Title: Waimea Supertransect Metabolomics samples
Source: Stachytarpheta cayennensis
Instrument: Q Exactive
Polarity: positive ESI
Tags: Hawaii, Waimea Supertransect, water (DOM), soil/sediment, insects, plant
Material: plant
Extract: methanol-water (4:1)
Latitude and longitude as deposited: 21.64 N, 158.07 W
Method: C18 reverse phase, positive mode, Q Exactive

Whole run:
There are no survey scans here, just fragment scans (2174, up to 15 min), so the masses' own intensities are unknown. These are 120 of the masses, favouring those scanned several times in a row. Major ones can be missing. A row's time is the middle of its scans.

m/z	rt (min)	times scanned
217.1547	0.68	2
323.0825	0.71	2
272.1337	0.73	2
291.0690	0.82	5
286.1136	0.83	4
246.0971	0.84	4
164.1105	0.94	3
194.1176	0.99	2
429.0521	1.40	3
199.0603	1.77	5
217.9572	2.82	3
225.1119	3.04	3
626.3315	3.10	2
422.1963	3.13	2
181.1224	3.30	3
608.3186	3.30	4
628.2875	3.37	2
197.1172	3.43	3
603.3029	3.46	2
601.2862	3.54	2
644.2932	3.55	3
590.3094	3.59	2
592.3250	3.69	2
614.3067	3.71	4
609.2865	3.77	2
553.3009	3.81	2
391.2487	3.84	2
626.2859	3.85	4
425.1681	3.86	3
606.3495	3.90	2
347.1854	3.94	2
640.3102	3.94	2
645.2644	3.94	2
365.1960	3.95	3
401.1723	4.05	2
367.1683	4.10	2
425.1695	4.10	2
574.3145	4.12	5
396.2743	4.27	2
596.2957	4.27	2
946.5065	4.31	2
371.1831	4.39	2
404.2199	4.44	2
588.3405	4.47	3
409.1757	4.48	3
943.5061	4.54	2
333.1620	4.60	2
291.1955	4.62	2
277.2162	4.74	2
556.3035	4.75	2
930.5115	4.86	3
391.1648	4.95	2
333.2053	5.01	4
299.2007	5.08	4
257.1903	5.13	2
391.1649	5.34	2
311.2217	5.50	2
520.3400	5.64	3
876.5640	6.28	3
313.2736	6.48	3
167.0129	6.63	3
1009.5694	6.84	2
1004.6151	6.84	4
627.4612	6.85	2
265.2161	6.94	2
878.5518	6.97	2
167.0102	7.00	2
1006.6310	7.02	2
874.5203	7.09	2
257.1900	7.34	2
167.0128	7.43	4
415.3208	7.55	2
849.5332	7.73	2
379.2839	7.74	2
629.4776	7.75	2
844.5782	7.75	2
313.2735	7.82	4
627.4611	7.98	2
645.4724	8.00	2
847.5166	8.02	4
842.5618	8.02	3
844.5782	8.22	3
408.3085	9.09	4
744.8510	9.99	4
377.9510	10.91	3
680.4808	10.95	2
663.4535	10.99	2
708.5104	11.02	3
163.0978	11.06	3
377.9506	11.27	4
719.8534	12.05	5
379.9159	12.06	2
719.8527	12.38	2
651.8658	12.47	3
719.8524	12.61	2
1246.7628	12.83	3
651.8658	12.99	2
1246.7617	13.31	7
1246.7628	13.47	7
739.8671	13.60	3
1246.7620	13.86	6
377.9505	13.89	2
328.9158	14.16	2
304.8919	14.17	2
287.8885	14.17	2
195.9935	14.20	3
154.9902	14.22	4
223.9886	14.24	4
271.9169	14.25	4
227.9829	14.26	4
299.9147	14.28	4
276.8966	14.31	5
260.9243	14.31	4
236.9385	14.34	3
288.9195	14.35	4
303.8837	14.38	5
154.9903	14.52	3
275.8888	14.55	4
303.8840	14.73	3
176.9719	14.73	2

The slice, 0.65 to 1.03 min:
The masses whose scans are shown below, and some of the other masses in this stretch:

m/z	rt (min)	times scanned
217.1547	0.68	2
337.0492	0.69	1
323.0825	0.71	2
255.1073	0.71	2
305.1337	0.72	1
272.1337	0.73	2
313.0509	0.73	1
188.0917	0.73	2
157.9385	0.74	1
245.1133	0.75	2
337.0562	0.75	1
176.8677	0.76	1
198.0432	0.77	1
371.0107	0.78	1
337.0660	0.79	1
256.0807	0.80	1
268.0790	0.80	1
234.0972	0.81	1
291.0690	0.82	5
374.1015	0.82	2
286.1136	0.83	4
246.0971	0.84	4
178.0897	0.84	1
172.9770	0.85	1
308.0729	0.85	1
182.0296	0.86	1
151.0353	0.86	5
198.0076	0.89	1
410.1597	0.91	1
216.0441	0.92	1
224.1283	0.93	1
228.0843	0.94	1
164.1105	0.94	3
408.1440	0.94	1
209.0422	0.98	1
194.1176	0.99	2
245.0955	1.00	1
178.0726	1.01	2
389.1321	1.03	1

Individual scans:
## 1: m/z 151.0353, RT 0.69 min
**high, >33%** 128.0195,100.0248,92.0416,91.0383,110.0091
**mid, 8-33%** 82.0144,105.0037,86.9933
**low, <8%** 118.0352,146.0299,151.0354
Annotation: Probably not a sample metabolite as such: magnesium adduct ion, MgC5H7N2O2+. Confidence 0.79.

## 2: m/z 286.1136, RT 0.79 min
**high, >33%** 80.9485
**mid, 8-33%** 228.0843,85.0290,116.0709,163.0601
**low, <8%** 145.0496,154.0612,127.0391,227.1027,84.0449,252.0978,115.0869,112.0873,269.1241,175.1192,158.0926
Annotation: Ion formula C9H20NO9+; adduct and structure open. A better scan would help confirm this. Much of the strong signal is not assigned to this ion.

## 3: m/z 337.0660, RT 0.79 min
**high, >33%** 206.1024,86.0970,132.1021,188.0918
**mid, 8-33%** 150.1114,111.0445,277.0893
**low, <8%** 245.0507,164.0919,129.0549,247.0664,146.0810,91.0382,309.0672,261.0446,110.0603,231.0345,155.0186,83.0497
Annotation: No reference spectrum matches. Formula: undetermined. Low-mass fragments fit 132.1021 C6H14NO2+, 129.0549 C6H9O3+, 111.0445 C6H7O2+, 86.0970 C5H12N+. Often a marker: 86.0970 (leucine or isoleucine immonium); isomers are possible.

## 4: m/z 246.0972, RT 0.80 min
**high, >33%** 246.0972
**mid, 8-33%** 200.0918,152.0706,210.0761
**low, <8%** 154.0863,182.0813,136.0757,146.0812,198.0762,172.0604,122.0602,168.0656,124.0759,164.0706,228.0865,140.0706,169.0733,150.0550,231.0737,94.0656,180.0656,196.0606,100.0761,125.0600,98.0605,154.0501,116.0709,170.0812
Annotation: Tentatively Mycosporine glycine, COC1=C(NCC(=O)O)CC(O)(CO)CC1=O (C10H15NO6, [M+H]+). Confidence 0.53. Class: Carboxylic acids and derivatives.
Possible structures for C10H15NO6 [M+H]+ (probability):
Mycosporine glycine, COC1=C(NCC(=O)O)CC(O)(CO)CC1=O, p=0.53
other, p=0.47
Annotated peaks:
94.0656 = C6H8N+
98.0605 = C5H8NO+
100.0761 = C5H10NO+
116.0709 = C5H10NO2+
122.0602 = C7H8NO+
124.0759 = C7H10NO+
125.0600 = C7H9O2+
136.0757 = C8H10NO+
140.0706 = C7H10NO2+
146.0812 = C6H12NO3+
150.0550 = C8H8NO2+
152.0706 = C8H10NO2+ (C2H6O4 lost)
154.0501 = C7H8NO3+ (C3H8O3 lost)
154.0863 = C8H12NO2+ (C2H4O4 lost)
164.0706 = C9H10NO2+
168.0656 = C8H10NO3+ (C2H6O3 lost)
170.0812 = C8H12NO3+ (C2H4O3 lost)
172.0604 = C7H10NO4+ (C3H6O2 lost)
180.0656 = C9H10NO3+
182.0813 = C9H12NO3+ (CH2O2 + H2O lost)
196.0606 = C9H10NO4+
198.0762 = C9H12NO4+ (CH4O2 lost)
200.0918 = C9H14NO4+ (CH2O2 lost)
210.0761 = C10H12NO4+ (2 H2O lost)
228.0865 = C10H14NO5+ (H2O lost)
246.0972 = precursor

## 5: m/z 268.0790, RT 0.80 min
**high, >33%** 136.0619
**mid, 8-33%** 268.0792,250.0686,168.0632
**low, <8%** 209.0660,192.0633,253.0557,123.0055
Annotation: Comes out with scan 4, and the two masses fit one molecule, C10H15NO6, as [M+H]+ there and [M+Na]+ here. That would make the ion C10H15NNaO6+.
Annotated peaks:
136.0619 = C4H10NO4+
168.0632 = C6H11NNaO3+
250.0686 = C10H13NNaO5+ (H2O lost)
268.0792 = precursor

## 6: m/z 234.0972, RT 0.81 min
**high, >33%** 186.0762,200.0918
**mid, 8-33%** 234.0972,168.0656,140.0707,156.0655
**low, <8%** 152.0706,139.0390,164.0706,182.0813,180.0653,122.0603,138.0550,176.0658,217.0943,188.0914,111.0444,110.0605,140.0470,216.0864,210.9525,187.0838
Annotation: C9H16NO6+; most likely C9H15NO6 as [M+H]+. No structure assigned. Confidence 0.75.
Annotated peaks:
122.0603 = C7H8NO+
138.0550 = C7H8NO2+
139.0390 = C7H7O3+
140.0707 = C7H10NO2+ (C2H6O4 lost)
152.0706 = C8H10NO2+
156.0655 = C7H10NO3+ (C2H6O3 lost)
168.0656 = C8H10NO3+
180.0653 = C9H10NO3+ (3 H2O lost)
186.0762 = C8H12NO4+ (CH4O2 lost)
234.0972 = precursor

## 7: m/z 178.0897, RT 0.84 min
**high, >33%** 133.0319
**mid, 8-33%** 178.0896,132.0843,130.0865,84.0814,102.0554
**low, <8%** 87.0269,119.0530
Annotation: C7H16NO2S+; most likely C7H15NO2S as [M+H]+. No structure assigned. Confidence 1.00. Class: Carboxylic acids and derivatives.
Possible structures for C7H15NO2S [M+H]+ (probability):
2-(dimethylamino)-4-methylsulfanylbutanoic acid, CSCCC(C(=O)O)N(C)C, p=0.35
2-(ethylamino)-4-methylsulfanylbutanoic acid, CCNC(CCSC)C(=O)O, p=0.06
other, p=0.59
Annotated peaks:
84.0814 = C5H10N+ (C2H6O2S lost)
87.0269 = C4H7S+ (C3H9NO2 lost)
102.0554 = C4H8NO2+ (C3H8S lost)
130.0865 = C6H12NO2+ (CH4S lost)
132.0843 = C6H14NS+ (CH2O2 lost)
133.0319 = C5H9O2S+ (C2H7N lost)
178.0896 = precursor

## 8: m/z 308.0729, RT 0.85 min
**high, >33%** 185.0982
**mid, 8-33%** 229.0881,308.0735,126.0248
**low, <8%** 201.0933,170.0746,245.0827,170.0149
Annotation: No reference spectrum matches. Candidate ion formulas, none certain: C10H18N3O4S2+, score 0.38.

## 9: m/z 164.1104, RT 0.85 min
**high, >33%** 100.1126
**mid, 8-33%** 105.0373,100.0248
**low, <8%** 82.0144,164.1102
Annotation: C7H18NOS+; most likely C7H17NOS as [M+H]+. No structure assigned. Confidence 0.97.
Possible structures for C7H17NOS [M+H]+ (probability):
3-methylsulfinyl-N-propylpropan-1-amine, CCCNCCCS(C)=O, p=0.12
3-methylsulfinyl-N-propan-2-ylpropan-1-amine, CC(C)NCCCS(C)=O, p=0.04
other, p=0.84
Annotated peaks:
100.1126 = C6H14N+ (CH4OS lost)
105.0373 = C4H9OS+ (C3H9N lost)
164.1102 = precursor

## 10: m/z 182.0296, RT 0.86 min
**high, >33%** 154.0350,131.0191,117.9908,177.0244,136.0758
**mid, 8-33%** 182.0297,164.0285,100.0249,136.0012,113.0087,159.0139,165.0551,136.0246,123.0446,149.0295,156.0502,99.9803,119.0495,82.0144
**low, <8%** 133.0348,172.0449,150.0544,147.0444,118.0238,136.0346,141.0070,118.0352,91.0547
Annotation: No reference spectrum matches. Formula: undetermined. Neutral losses: CO to 154.0350, CH2O2 to 136.0246.

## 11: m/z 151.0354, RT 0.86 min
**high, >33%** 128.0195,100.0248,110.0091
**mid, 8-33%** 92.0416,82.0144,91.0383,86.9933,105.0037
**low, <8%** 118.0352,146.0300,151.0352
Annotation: Probably not a sample metabolite as such: magnesium adduct ion, MgC5H7N2O2+. Confidence 0.79.

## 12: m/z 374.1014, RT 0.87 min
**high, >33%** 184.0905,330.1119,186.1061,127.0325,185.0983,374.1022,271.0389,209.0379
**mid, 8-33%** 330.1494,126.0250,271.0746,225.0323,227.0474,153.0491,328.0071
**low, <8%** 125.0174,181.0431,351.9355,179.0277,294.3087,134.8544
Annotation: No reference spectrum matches. Candidate ion formulas, none certain: C14H20N3O7S+, score 0.48. Neutral losses: CO2 to 330.1119.

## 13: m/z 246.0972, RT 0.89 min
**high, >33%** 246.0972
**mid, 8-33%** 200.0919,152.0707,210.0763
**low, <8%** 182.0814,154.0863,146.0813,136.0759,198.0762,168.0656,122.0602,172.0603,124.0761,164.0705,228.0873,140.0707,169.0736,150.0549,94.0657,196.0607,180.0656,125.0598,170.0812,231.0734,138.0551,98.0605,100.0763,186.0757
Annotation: Tentatively Mycosporine glycine, COC1=C(NCC(=O)O)CC(O)(CO)CC1=O (C10H15NO6, [M+H]+). Confidence 0.53. Class: Carboxylic acids and derivatives.
Possible structures for C10H15NO6 [M+H]+ (probability):
Mycosporine glycine, COC1=C(NCC(=O)O)CC(O)(CO)CC1=O, p=0.53
other, p=0.47
Annotated peaks:
94.0657 = C6H8N+
98.0605 = C5H8NO+
100.0763 = C5H10NO+
122.0602 = C7H8NO+
124.0761 = C7H10NO+
125.0598 = C7H9O2+
136.0759 = C8H10NO+
138.0551 = C7H8NO2+
140.0707 = C7H10NO2+
146.0813 = C6H12NO3+
150.0549 = C8H8NO2+
152.0707 = C8H10NO2+ (C2H6O4 lost)
154.0863 = C8H12NO2+ (C2H4O4 lost)
164.0705 = C9H10NO2+
168.0656 = C8H10NO3+ (C2H6O3 lost)
170.0812 = C8H12NO3+ (C2H4O3 lost)
172.0603 = C7H10NO4+ (C3H6O2 lost)
180.0656 = C9H10NO3+
182.0814 = C9H12NO3+ (CH2O2 + H2O lost)
186.0757 = C8H12NO4+ (C2H4O2 lost)
196.0607 = C9H10NO4+
198.0762 = C9H12NO4+ (CH4O2 lost)
200.0919 = C9H14NO4+ (CH2O2 lost)
210.0763 = C10H12NO4+ (2 H2O lost)
228.0873 = C10H14NO5+ (H2O lost)
246.0972 = precursor

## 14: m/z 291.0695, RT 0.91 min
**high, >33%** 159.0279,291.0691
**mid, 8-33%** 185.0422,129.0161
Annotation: [M+Na]+ of C10H12N4O5, probably Inosine, O=c1nc[nH]c2c1ncn2C1OC(CO)C(O)C1O. A better scan would help confirm this. Confidence 0.70.
Possible structures for C10H12N4O5 [M+Na]+ (probability):
Inosine, O=c1nc[nH]c2c1ncn2C1OC(CO)C(O)C1O, p=0.70
O=C1N=CN=C2C1C=NN2C1OC(CO)C(O)C1O, p=0.03
other, p=0.27
Annotated peaks:
129.0161 = C3H6NaO4+
159.0279 = C5H4N4NaO+
185.0422 = C6H10NaO5+
291.0691 = precursor

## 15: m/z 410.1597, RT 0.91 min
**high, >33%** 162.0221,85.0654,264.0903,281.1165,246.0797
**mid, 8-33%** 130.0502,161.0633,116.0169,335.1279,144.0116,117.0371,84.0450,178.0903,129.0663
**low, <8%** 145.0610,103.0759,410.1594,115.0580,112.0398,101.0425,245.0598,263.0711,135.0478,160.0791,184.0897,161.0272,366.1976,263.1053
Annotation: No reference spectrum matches. Formula: undetermined. Neutral losses: C2H5NO2 to 335.1279. Low-mass fragments fit 145.0610 C5H9N2O3+, 130.0502 C5H8NO3+, 129.0663 C5H9N2O2+, 103.0759 C5H11O2+, 85.0654 C5H9O+, 84.0450 C4H6NO+.

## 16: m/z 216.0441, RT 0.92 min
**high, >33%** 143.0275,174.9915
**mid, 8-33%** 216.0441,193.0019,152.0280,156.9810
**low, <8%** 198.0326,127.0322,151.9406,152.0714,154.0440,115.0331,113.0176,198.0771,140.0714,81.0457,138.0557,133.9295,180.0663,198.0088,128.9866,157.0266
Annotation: Ion formula probably C7H10N3O3S+. Confidence 0.57.
Annotated peaks:
127.0322 = C5H7N2S+ (C2H3NO3 lost)
143.0275 = C5H7N2OS+ (C2H3NO2 lost)
152.0280 = C6H6N3S+ (CH2O2 + H2O lost)
216.0441 = precursor

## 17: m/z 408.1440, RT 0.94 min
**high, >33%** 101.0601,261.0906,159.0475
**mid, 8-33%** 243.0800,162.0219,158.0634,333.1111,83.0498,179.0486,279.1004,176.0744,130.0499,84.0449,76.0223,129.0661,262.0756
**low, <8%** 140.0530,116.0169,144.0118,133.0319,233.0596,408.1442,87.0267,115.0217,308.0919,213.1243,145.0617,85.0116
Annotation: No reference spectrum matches. Candidate ion formulas, none certain: C15H26N3O8S+, score 0.31. Low-mass fragments fit 130.0499 C5H8NO3+, 129.0661 C5H9N2O2+, 101.0601 C5H9O2+, 84.0449 C4H6NO+, 83.0498 C5H7O+.

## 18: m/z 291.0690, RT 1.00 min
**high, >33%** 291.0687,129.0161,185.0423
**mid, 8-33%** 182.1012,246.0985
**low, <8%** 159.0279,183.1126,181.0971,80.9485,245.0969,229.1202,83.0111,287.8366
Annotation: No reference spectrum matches. Formula: undetermined. Neutral losses: C5H8O4 to 159.0279, C6H10O5 to 129.0161.

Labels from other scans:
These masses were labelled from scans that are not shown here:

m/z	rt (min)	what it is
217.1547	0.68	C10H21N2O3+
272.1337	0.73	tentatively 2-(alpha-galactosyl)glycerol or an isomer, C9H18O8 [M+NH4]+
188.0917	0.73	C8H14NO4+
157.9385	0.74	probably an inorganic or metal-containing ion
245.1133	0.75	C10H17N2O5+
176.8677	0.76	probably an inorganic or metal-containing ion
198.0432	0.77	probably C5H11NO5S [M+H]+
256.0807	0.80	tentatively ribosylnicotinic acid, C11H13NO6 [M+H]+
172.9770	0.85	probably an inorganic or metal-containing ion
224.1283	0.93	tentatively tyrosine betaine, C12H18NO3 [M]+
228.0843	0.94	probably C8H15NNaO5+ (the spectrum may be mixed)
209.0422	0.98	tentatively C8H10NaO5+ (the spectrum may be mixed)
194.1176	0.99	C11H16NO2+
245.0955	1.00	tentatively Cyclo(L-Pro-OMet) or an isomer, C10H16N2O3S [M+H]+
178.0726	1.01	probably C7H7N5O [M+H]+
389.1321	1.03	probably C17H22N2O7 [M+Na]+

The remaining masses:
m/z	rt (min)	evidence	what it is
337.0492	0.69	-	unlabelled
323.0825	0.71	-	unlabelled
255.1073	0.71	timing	probably [M+H]+ of the molecule that gives 272.1337 (tentatively 2-(alpha-galactosyl)glycerol or an isomer)
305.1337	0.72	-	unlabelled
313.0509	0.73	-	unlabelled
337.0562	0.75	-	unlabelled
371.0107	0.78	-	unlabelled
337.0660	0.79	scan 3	unlabelled
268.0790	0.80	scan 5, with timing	probably [M+Na]+ of the molecule that gives 246.0971 (tentatively Mycosporine glycine)
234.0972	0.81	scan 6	probably C9H15NO6 [M+H]+
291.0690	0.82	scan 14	likely Inosine, C10H12N4O5 [M+Na]+
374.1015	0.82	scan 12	unlabelled
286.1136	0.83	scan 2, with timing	probably C9H20NO9+ (the spectrum may be mixed), though it may just be [M+NH4]+ of the molecule that gives 291.0690 (likely Inosine)
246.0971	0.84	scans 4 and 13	tentatively Mycosporine glycine, C10H15NO6 [M+H]+
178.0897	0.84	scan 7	probably C7H15NO2S [M+H]+
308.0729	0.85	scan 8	unlabelled
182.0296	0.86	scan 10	unlabelled
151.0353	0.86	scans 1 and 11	probably a magnesium adduct ion
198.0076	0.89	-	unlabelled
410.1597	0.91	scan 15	unlabelled
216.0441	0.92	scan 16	tentatively C7H10N3O3S+
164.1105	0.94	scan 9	probably C7H17NOS [M+H]+
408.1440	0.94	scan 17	unlabelled

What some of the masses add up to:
- At 0.73 min, 2 masses probably come from one molecule, tentatively 2-(alpha-galactosyl)glycerol or an isomer (C9H18O8): 272.1337 [M+NH4]+ and 255.1073 [M+H]+.
- At 0.84 min, 2 masses probably come from one molecule, tentatively Mycosporine glycine (C10H15NO6): 246.0971 [M+H]+ and 268.0790 [M+Na]+.